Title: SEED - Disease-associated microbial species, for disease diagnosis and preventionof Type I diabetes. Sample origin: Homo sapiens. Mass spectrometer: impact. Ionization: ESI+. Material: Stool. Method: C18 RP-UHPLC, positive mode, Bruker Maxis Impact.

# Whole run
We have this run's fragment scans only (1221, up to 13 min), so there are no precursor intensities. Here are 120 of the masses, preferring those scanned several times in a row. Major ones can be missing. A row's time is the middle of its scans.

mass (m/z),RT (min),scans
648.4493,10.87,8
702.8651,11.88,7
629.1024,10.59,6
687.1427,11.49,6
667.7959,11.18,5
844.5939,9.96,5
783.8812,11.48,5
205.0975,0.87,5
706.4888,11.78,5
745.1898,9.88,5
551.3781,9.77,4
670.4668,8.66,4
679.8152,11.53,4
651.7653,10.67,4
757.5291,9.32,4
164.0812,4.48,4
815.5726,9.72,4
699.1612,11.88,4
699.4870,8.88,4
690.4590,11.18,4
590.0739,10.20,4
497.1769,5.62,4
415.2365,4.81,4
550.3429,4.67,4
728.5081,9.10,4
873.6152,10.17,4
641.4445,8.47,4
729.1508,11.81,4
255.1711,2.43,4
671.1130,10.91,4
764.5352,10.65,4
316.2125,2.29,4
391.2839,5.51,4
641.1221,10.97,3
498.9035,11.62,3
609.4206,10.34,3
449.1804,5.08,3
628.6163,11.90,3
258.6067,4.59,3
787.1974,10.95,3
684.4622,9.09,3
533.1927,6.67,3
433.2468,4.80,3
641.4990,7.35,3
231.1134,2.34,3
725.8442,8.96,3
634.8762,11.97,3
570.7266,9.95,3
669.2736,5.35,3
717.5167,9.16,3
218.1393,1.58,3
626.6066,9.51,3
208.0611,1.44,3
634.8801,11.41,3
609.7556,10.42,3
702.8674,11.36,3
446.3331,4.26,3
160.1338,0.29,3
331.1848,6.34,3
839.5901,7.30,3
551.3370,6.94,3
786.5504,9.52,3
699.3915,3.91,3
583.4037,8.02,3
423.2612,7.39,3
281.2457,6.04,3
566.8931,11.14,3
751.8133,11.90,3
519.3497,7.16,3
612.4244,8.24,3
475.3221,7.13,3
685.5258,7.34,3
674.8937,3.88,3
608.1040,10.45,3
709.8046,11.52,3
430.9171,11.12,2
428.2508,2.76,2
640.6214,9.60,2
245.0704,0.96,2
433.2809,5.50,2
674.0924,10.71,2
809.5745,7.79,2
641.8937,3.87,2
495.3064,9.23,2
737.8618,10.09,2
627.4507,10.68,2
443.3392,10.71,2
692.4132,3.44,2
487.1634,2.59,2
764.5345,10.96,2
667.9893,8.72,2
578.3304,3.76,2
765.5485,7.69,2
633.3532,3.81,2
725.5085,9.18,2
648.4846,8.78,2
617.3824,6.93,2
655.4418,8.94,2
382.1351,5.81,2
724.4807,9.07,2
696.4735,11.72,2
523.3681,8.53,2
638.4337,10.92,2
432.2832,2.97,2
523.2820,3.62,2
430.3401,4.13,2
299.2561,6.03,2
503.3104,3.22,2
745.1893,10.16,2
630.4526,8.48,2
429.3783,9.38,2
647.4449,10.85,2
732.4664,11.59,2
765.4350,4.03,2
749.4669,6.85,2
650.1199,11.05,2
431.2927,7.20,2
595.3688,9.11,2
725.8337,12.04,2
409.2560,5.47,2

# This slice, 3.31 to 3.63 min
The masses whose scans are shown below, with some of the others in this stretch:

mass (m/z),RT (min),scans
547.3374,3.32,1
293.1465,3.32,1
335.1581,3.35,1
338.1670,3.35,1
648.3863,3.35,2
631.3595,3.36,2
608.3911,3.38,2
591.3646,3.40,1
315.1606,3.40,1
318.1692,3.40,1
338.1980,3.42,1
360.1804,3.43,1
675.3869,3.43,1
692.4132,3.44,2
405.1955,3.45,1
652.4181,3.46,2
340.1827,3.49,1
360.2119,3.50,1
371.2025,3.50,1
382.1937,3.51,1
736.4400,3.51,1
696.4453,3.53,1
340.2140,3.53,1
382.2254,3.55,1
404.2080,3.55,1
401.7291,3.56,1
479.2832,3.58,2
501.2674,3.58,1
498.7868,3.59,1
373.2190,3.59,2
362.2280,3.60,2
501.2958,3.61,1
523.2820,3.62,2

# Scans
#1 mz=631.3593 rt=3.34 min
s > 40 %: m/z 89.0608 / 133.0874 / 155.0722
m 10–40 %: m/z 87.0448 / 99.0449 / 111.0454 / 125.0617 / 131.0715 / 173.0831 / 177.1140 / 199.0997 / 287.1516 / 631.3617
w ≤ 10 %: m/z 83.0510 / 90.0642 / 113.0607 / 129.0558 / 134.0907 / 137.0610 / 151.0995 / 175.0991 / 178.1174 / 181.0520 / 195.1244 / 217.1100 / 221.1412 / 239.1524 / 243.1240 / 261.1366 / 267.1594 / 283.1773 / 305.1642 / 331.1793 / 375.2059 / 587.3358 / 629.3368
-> Likely formula C28H54O15 ([M+H]+, ion C28H55O15+). Estimated probability 0.75.
Annotated peaks: 83.0510 = C5H7O+ | 87.0448 = C4H7O2+ | 89.0608 = C4H9O2+ | 99.0449 = C5H7O2+ | 111.0454 = C6H7O2+ | 125.0617 = C7H9O2+ | 129.0558 = C6H9O3+ | 131.0715 = C6H11O3+ | 133.0874 = C6H13O3+ | 137.0610 = C8H9O2+ | 155.0722 = C8H11O3+ | 173.0831 = C8H13O4+ | 177.1140 = C8H17O4+ | 181.0520 = C9H9O4+ | 195.1244 = C8H19O5+ | 217.1100 = C10H17O5+ | 221.1412 = C10H21O5+ | 243.1240 = C12H19O5+ | 261.1366 = C12H21O6+ | 267.1594 = C15H23O4+ | 287.1516 = C14H23O6+ | 331.1793 = C16H27O7+ | 631.3617 = precursor
Possible structures for C28H54O15 [M+H]+ (probability): OCCOCCOCCOCCOCCOCCOC1COC2C(OCCOCCOCCOCCOCCO)COC12 (in silico), p=5% | O=C(O)CCCCC(=O)OCCOCCOCCOCCOCCOCCOCCOCCOCCOCCOCCO, p=4% | O=C(CCCCC(=O)OCCOCCOCCOCCOCCOCCO)OCCOCCOCCOCCOCCO (in silico), p=3% | something else, p=88%

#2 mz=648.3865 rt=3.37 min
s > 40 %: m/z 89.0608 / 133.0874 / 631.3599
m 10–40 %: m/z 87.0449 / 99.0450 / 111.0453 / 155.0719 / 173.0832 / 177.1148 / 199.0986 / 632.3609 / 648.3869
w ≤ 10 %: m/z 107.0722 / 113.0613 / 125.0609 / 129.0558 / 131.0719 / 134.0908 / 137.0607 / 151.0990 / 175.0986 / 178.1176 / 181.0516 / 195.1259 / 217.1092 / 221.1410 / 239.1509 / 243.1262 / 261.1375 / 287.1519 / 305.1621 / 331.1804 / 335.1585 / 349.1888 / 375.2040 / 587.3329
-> Comes out with scan 1, and together they fit one molecule, C28H54O15, as [M+H]+ there and [M+NH4]+ here. That would make the ion C28H58NO15+.
Annotated peaks: 87.0449 = C4H7O2+ | 89.0608 = C4H9O2+ | 99.0450 = C5H7O2+ | 107.0722 = C4H11O3+ | 111.0453 = C6H7O2+ | 125.0609 = C7H9O2+ | 129.0558 = C6H9O3+ | 131.0719 = C6H11O3+ | 133.0874 = C6H13O3+ | 137.0607 = C8H9O2+ | 155.0719 = C8H11O3+ | 175.0986 = C8H15O4+ | 181.0516 = C9H9O4+ | 199.0986 = C10H15O4+ | 217.1092 = C10H17O5+ | 239.1509 = C10H23O6+ | 305.1621 = C14H25O7+ | 587.3329 = C26H51O14+ (loss of C2H7NO) | 631.3599 = C28H55O15+ (loss of NH3) | 648.3869 = precursor

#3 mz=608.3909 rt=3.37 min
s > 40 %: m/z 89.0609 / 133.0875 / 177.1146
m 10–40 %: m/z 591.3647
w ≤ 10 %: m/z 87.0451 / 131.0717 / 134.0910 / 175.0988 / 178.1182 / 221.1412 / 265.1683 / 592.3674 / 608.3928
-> Best ion formula, uncertain: C26H58NO14+. This scan alone may not settle the call. Estimated probability 0.82.
Annotated peaks: 87.0451 = C4H7O2+ | 89.0609 = C4H9O2+ | 131.0717 = C6H11O3+ | 133.0875 = C6H13O3+ | 591.3647 = C26H55O14+ (loss of NH3) | 608.3928 = precursor

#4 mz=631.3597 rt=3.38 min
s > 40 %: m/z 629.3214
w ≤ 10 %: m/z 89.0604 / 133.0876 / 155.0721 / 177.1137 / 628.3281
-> Best ion formula, uncertain: C28H55O15+. This scan alone may not settle the call. Some main peaks are unassigned, so the spectrum may be mixed.

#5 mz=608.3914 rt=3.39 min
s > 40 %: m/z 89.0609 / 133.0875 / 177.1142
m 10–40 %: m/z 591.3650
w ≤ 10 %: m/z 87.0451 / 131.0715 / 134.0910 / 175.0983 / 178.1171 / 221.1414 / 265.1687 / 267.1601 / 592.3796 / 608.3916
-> [M+NH4]+ of C26H54O14; best candidate, uncertain: HO-PEG13-OH, OCCOCCOCCOCCOCCOCCOCCOCCOCCOCCOCCOCCOCCO. This scan alone may not settle the call. Estimated probability 0.53.
Annotated peaks: 87.0451 = C4H7O2+ | 89.0609 = C4H9O2+ | 131.0715 = C6H11O3+ | 133.0875 = C6H13O3+ | 175.0983 = C8H15O4+ | 177.1142 = C8H17O4+ | 267.1601 = C15H23O4+ | 591.3650 = C26H55O14+ (loss of NH3) | 608.3916 = precursor
Possible structures for C26H54O14 [M+NH4]+ (probability): HO-PEG13-OH, OCCOCCOCCOCCOCCOCCOCCOCCOCCOCCOCCOCCOCCO, p=53% | something else, p=47%

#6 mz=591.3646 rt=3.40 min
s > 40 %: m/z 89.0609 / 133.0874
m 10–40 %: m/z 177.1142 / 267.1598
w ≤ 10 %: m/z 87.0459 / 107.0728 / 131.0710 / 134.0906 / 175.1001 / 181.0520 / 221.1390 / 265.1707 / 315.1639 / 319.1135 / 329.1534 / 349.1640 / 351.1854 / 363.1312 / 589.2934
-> Comes out with scan 5, and together they fit one molecule, C26H54O14, as [M+NH4]+ there and [M+H]+ here. [M+H]+ of C26H54O14, probably HO-PEG13-OH, OCCOCCOCCOCCOCCOCCOCCOCCOCCOCCOCCOCCOCCO. This scan alone may not settle the call. Estimated probability 0.72.
Annotated peaks: 87.0459 = C4H7O2+ | 89.0609 = C4H9O2+ (piece *CCOCCO) | 131.0710 = C6H11O3+ | 133.0874 = C6H13O3+ (piece *CCOCCOCCO) | 177.1142 = C8H17O4+ (piece *CCOCCOCCOCCO) | 221.1390 = C10H21O5+ (piece *CCOCCOCCOCCOCCO) | 267.1598 = C15H23O4+
Possible structures for C26H54O14 [M+H]+ (probability): HO-PEG13-OH, OCCOCCOCCOCCOCCOCCOCCOCCOCCOCCOCCOCCOCCO, p=72% | something else, p=28%

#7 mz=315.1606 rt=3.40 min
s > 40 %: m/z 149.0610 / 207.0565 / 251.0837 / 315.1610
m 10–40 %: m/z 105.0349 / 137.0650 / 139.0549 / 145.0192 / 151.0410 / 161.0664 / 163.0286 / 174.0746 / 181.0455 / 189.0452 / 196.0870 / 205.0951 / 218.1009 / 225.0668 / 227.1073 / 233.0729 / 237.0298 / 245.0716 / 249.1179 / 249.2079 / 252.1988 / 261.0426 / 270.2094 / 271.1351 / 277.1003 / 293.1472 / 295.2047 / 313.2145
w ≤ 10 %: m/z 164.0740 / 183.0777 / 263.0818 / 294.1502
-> Best ion formula, uncertain: C19H23O4+. This scan alone may not settle the call. Some main peaks are unassigned, so the spectrum may be mixed.

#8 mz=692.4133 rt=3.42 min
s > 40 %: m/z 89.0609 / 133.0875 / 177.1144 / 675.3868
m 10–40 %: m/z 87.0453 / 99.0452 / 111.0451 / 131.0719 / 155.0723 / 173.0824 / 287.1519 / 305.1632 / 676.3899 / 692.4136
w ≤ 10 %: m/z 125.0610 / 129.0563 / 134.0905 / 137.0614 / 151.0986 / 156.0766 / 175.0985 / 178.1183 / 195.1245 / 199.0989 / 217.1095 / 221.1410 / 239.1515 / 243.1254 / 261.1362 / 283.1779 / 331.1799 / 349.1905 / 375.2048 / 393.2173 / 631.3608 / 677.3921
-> Composition C30H62NO16+; not identified further. Estimated probability 0.95.
Annotated peaks: 87.0453 = C4H7O2+ | 89.0609 = C4H9O2+ | 99.0452 = C5H7O2+ | 111.0451 = C6H7O2+ | 125.0610 = C7H9O2+ | 129.0563 = C6H9O3+ | 131.0719 = C6H11O3+ | 133.0875 = C6H13O3+ | 137.0614 = C8H9O2+ | 155.0723 = C8H11O3+ | 173.0824 = C8H13O4+ | 175.0985 = C8H15O4+ | 195.1245 = C8H19O5+ | 631.3608 = C28H55O15+ (loss of C2H7NO) | 675.3868 = C30H59O16+ (loss of NH3) | 692.4136 = precursor

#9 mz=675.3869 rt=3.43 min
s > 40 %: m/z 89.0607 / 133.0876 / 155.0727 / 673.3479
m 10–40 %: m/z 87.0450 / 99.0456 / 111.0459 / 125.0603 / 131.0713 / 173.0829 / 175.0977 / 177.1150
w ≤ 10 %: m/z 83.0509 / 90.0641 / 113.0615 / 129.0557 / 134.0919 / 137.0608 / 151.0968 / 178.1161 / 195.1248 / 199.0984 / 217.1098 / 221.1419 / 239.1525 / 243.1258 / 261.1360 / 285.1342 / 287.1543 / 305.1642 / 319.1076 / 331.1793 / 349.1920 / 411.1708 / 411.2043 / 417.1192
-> Best ion formula, uncertain: C30H59O16+. This ion alone may not settle the call. Estimated probability 0.69.
Annotated peaks: 83.0509 = C5H7O+ | 87.0450 = C4H7O2+ | 89.0607 = C4H9O2+ | 99.0456 = C5H7O2+ | 111.0459 = C6H7O2+ | 113.0615 = C6H9O2+ | 125.0603 = C7H9O2+ | 129.0557 = C6H9O3+ | 131.0713 = C6H11O3+ | 133.0876 = C6H13O3+ | 137.0608 = C8H9O2+ | 173.0829 = C8H13O4+ | 175.0977 = C8H15O4+ | 195.1248 = C8H19O5+ | 199.0984 = C10H15O4+ | 217.1098 = C10H17O5+ | 243.1258 = C12H19O5+ | 261.1360 = C12H21O6+ | 285.1342 = C14H21O6+ | 349.1920 = C27H25+

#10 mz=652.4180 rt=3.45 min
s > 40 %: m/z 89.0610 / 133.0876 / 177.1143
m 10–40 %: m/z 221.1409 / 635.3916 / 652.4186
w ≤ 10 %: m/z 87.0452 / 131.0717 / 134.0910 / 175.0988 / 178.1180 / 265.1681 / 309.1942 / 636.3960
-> [M+NH4]+ of C28H58O15, probably HO-PEG14-OH, OCCOCCOCCOCCOCCOCCOCCOCCOCCOCCOCCOCCOCCOCCO. Estimated probability 0.86. Likely class: Organooxygen compounds.
Annotated peaks: 87.0452 = C4H7O2+ | 89.0610 = C4H9O2+ (piece *CCOCCO) | 131.0717 = C6H11O3+ | 133.0876 = C6H13O3+ (piece *CCOCCOCCO) | 177.1143 = C8H17O4+ (piece *CCOCCOCCOCCO) | 635.3916 = C28H59O15+ (loss of NH3) | 652.4186 = precursor
Possible structures for C28H58O15 [M+NH4]+ (probability): HO-PEG14-OH, OCCOCCOCCOCCOCCOCCOCCOCCOCCOCCOCCOCCOCCOCCO, p=86% | something else, p=14%

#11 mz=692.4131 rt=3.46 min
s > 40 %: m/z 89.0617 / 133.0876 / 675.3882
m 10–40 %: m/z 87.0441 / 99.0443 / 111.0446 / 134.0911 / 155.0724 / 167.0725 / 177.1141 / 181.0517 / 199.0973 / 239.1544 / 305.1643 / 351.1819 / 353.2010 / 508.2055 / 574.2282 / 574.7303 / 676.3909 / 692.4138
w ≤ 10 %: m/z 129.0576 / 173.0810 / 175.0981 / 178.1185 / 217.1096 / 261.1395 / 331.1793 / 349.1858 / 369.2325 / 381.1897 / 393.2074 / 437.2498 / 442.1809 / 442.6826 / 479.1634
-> Likely formula C30H58O16 ([M+NH4]+, ion C30H62NO16+). This scan alone may not settle the call. Estimated probability 0.84.
Annotated peaks: 87.0441 = C4H7O2+ | 89.0617 = C4H9O2+ | 99.0443 = C5H7O2+ | 111.0446 = C6H7O2+ | 133.0876 = C6H13O3+ | 155.0724 = C8H11O3+ | 173.0810 = C8H13O4+ | 175.0981 = C8H15O4+ | 177.1141 = C8H17O4+ | 181.0517 = C9H9O4+ | 199.0973 = C10H15O4+ | 349.1858 = C16H29O8+ | 351.1819 = C19H27O6+ | 479.1634 = C16H31O16+ | 675.3882 = C30H59O16+ (loss of NH3) | 692.4138 = precursor
Possible structures for C30H58O16 [M+NH4]+ (probability): OCCOCCOCCOCCOCCOCCOC1COC2C(OCCOCCOCCOCCOCCOCCO)COC12 (in silico), p=7% | O=C(O)CCCCC(=O)OCCOCCOCCOCCOCCOCCOCCOCCOCCOCCOCCOCCO, p=3% | O=C(CCCCC(=O)OCCOCCOCCOCCOCCOCCO)OCCOCCOCCOCCOCCOCCO (in silico), p=3% | something else, p=87%

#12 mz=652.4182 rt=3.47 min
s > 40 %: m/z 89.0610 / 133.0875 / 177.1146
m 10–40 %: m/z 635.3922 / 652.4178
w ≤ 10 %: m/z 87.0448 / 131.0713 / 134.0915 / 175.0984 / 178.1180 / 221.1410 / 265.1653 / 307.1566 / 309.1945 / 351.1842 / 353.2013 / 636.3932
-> Composition C28H62NO15+; not identified further. Estimated probability 1.00. Likely class: Organooxygen compounds.
Annotated peaks: 87.0448 = C4H7O2+ | 89.0610 = C4H9O2+ | 131.0713 = C6H11O3+ | 133.0875 = C6H13O3+ | 175.0984 = C8H15O4+ | 265.1653 = C12H25O6+ | 635.3922 = C28H59O15+ (loss of NH3) | 652.4178 = precursor

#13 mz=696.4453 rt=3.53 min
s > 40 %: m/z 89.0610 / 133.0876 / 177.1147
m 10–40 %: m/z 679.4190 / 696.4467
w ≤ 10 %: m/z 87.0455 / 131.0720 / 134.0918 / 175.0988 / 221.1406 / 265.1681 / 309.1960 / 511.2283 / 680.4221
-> Best ion formula, uncertain: C30H66NO16+. This scan alone may not settle the call. Estimated probability 0.63.
Annotated peaks: 87.0455 = C4H7O2+ | 89.0610 = C4H9O2+ | 131.0720 = C6H11O3+ | 133.0876 = C6H13O3+ | 221.1406 = C10H21O5+ | 679.4190 = C30H63O16+ (loss of NH3) | 696.4467 = precursor

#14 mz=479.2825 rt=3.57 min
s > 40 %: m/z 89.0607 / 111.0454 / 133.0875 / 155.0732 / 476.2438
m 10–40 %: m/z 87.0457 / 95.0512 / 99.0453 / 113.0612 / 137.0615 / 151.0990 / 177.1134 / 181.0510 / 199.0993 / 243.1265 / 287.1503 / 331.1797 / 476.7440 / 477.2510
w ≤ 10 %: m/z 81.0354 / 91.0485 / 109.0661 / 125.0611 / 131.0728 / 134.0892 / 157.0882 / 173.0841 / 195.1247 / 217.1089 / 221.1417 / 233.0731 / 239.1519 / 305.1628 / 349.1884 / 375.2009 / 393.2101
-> Best ion formula, uncertain: C27H43O5S+. Estimated probability 0.65.
Annotated peaks: 81.0354 = C5H5O+ | 87.0457 = C4H7O2+ | 95.0512 = C6H7O+ | 99.0453 = C5H7O2+ | 109.0661 = C7H9O+ | 111.0454 = C6H7O2+ | 113.0612 = C6H9O2+ | 125.0611 = C7H9O2+ | 181.0510 = C9H9O4+ | 195.1247 = C8H19O5+ | 199.0993 = C10H15O4+ | 217.1089 = C10H17O5+ | 287.1503 = C18H23OS+ | 375.2009 = C22H31O3S+ | 393.2101 = C22H33O4S+ (loss of C5H10O)

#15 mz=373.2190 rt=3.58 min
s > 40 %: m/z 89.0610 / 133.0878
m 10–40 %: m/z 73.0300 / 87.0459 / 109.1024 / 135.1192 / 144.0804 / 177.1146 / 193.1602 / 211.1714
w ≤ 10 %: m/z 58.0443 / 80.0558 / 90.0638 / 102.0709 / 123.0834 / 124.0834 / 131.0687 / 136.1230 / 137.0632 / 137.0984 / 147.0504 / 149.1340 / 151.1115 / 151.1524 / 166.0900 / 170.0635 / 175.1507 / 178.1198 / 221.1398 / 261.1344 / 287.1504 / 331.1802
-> Likely formula C19H32O7 ([M+H]+, ion C19H33O7+). This scan alone may not settle the call. Estimated probability 0.77.
Annotated peaks: 73.0300 = C3H5O2+ | 87.0459 = C4H7O2+ | 89.0610 = C4H9O2+ | 109.1024 = C8H13+ | 131.0687 = C6H11O3+ | 133.0878 = C6H13O3+ | 193.1602 = C13H21O+ | 211.1714 = C13H23O2+ | 221.1398 = C10H21O5+ | 261.1344 = C12H21O6+ | 287.1504 = C14H23O6+ (loss of C5H10O)

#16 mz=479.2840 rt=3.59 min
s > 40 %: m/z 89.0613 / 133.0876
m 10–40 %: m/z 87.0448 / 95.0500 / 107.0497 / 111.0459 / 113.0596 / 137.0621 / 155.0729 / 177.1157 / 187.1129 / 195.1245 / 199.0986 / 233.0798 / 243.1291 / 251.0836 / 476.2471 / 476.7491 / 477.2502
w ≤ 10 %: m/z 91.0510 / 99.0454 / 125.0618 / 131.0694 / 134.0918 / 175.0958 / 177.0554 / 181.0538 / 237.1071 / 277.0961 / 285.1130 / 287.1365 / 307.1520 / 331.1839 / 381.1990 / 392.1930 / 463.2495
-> Best ion formula, uncertain: C27H43O5S+. Estimated probability 0.65.
Annotated peaks: 87.0448 = C4H7O2+ | 95.0500 = C6H7O+ | 99.0454 = C5H7O2+ | 107.0497 = C7H7O+ | 111.0459 = C6H7O2+ | 113.0596 = C6H9O2+ | 125.0618 = C7H9O2+ | 131.0694 = C6H11O3+ | 137.0621 = C5H13O2S+ | 175.0958 = C8H15O4+ | 177.0554 = C10H9O3+ | 181.0538 = C6H13O4S+ | 187.1129 = C13H15O+ | 195.1245 = C8H19O5+ | 199.0986 = C10H15O4+ | 233.0798 = C13H13O4+ | 285.1130 = C14H21O4S+ | 307.1520 = C17H23O5+ | 463.2495 = C26H39O5S+ (loss of CH4)

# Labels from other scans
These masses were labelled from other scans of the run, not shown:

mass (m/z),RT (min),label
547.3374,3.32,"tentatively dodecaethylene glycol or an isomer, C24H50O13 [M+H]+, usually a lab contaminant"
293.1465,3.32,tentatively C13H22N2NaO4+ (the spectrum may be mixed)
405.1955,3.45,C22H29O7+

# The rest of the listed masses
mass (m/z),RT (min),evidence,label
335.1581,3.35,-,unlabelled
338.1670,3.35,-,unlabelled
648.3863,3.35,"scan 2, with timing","probably [M+NH4]+ of the molecule that gives 631.3595 (C28H54O15), in a PEG-type series, so probably a contaminant"
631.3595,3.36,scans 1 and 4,"probably C28H54O15 [M+H]+, in a PEG-type series, so probably a contaminant"
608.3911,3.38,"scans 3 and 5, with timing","probably [M+NH4]+ of the molecule that gives 591.3646 (likely HO-PEG13-OH), usually a lab contaminant"
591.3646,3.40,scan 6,"likely HO-PEG13-OH, C26H54O14 [M+H]+, usually a lab contaminant"
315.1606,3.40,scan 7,tentatively C19H23O4+ (the spectrum may be mixed)
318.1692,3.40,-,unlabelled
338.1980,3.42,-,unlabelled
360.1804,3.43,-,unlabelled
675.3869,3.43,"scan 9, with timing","probably [M+H]+ of the molecule that gives 692.4132 (C30H58O16), in a PEG-type series, so probably a contaminant"
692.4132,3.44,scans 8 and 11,"probably C30H58O16 [M+NH4]+, in a PEG-type series, so probably a contaminant"
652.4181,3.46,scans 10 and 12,"likely HO-PEG14-OH, C28H58O15 [M+NH4]+, usually a lab contaminant"
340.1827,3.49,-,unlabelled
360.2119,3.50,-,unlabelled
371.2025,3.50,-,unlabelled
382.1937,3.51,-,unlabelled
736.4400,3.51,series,"probably a PEG-type polymer or detergent, in a series 44.026 Da apart in neutral mass"
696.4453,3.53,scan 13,"tentatively C30H66NO16+, in a PEG-type series, so probably a contaminant"
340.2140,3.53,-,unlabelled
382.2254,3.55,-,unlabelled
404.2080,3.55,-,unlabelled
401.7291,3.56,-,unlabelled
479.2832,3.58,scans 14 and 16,tentatively C27H43O5S+
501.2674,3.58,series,"probably a PEG-type polymer or detergent, in a series 44.026 Da apart in neutral mass"
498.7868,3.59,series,"probably a PEG-type polymer or detergent, in a series 44.026 Da apart in neutral mass"
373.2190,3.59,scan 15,probably C19H32O7 [M+H]+
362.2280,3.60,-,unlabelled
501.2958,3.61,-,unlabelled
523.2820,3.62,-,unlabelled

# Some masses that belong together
- At 3.36 min, 2 masses probably come from one molecule, C28H54O15, in a PEG-type series, so probably a contaminant: 631.3595 [M+H]+ and 648.3863 [M+NH4]+.
- At 3.40 min, 2 masses probably come from one molecule, likely HO-PEG13-OH (C26H54O14), usually a lab contaminant: 591.3646 [M+H]+ and 608.3911 [M+NH4]+.
- At 3.44 min, 2 masses probably come from one molecule, C30H58O16, in a PEG-type series, so probably a contaminant: 692.4132 [M+NH4]+ and 675.3869 [M+H]+.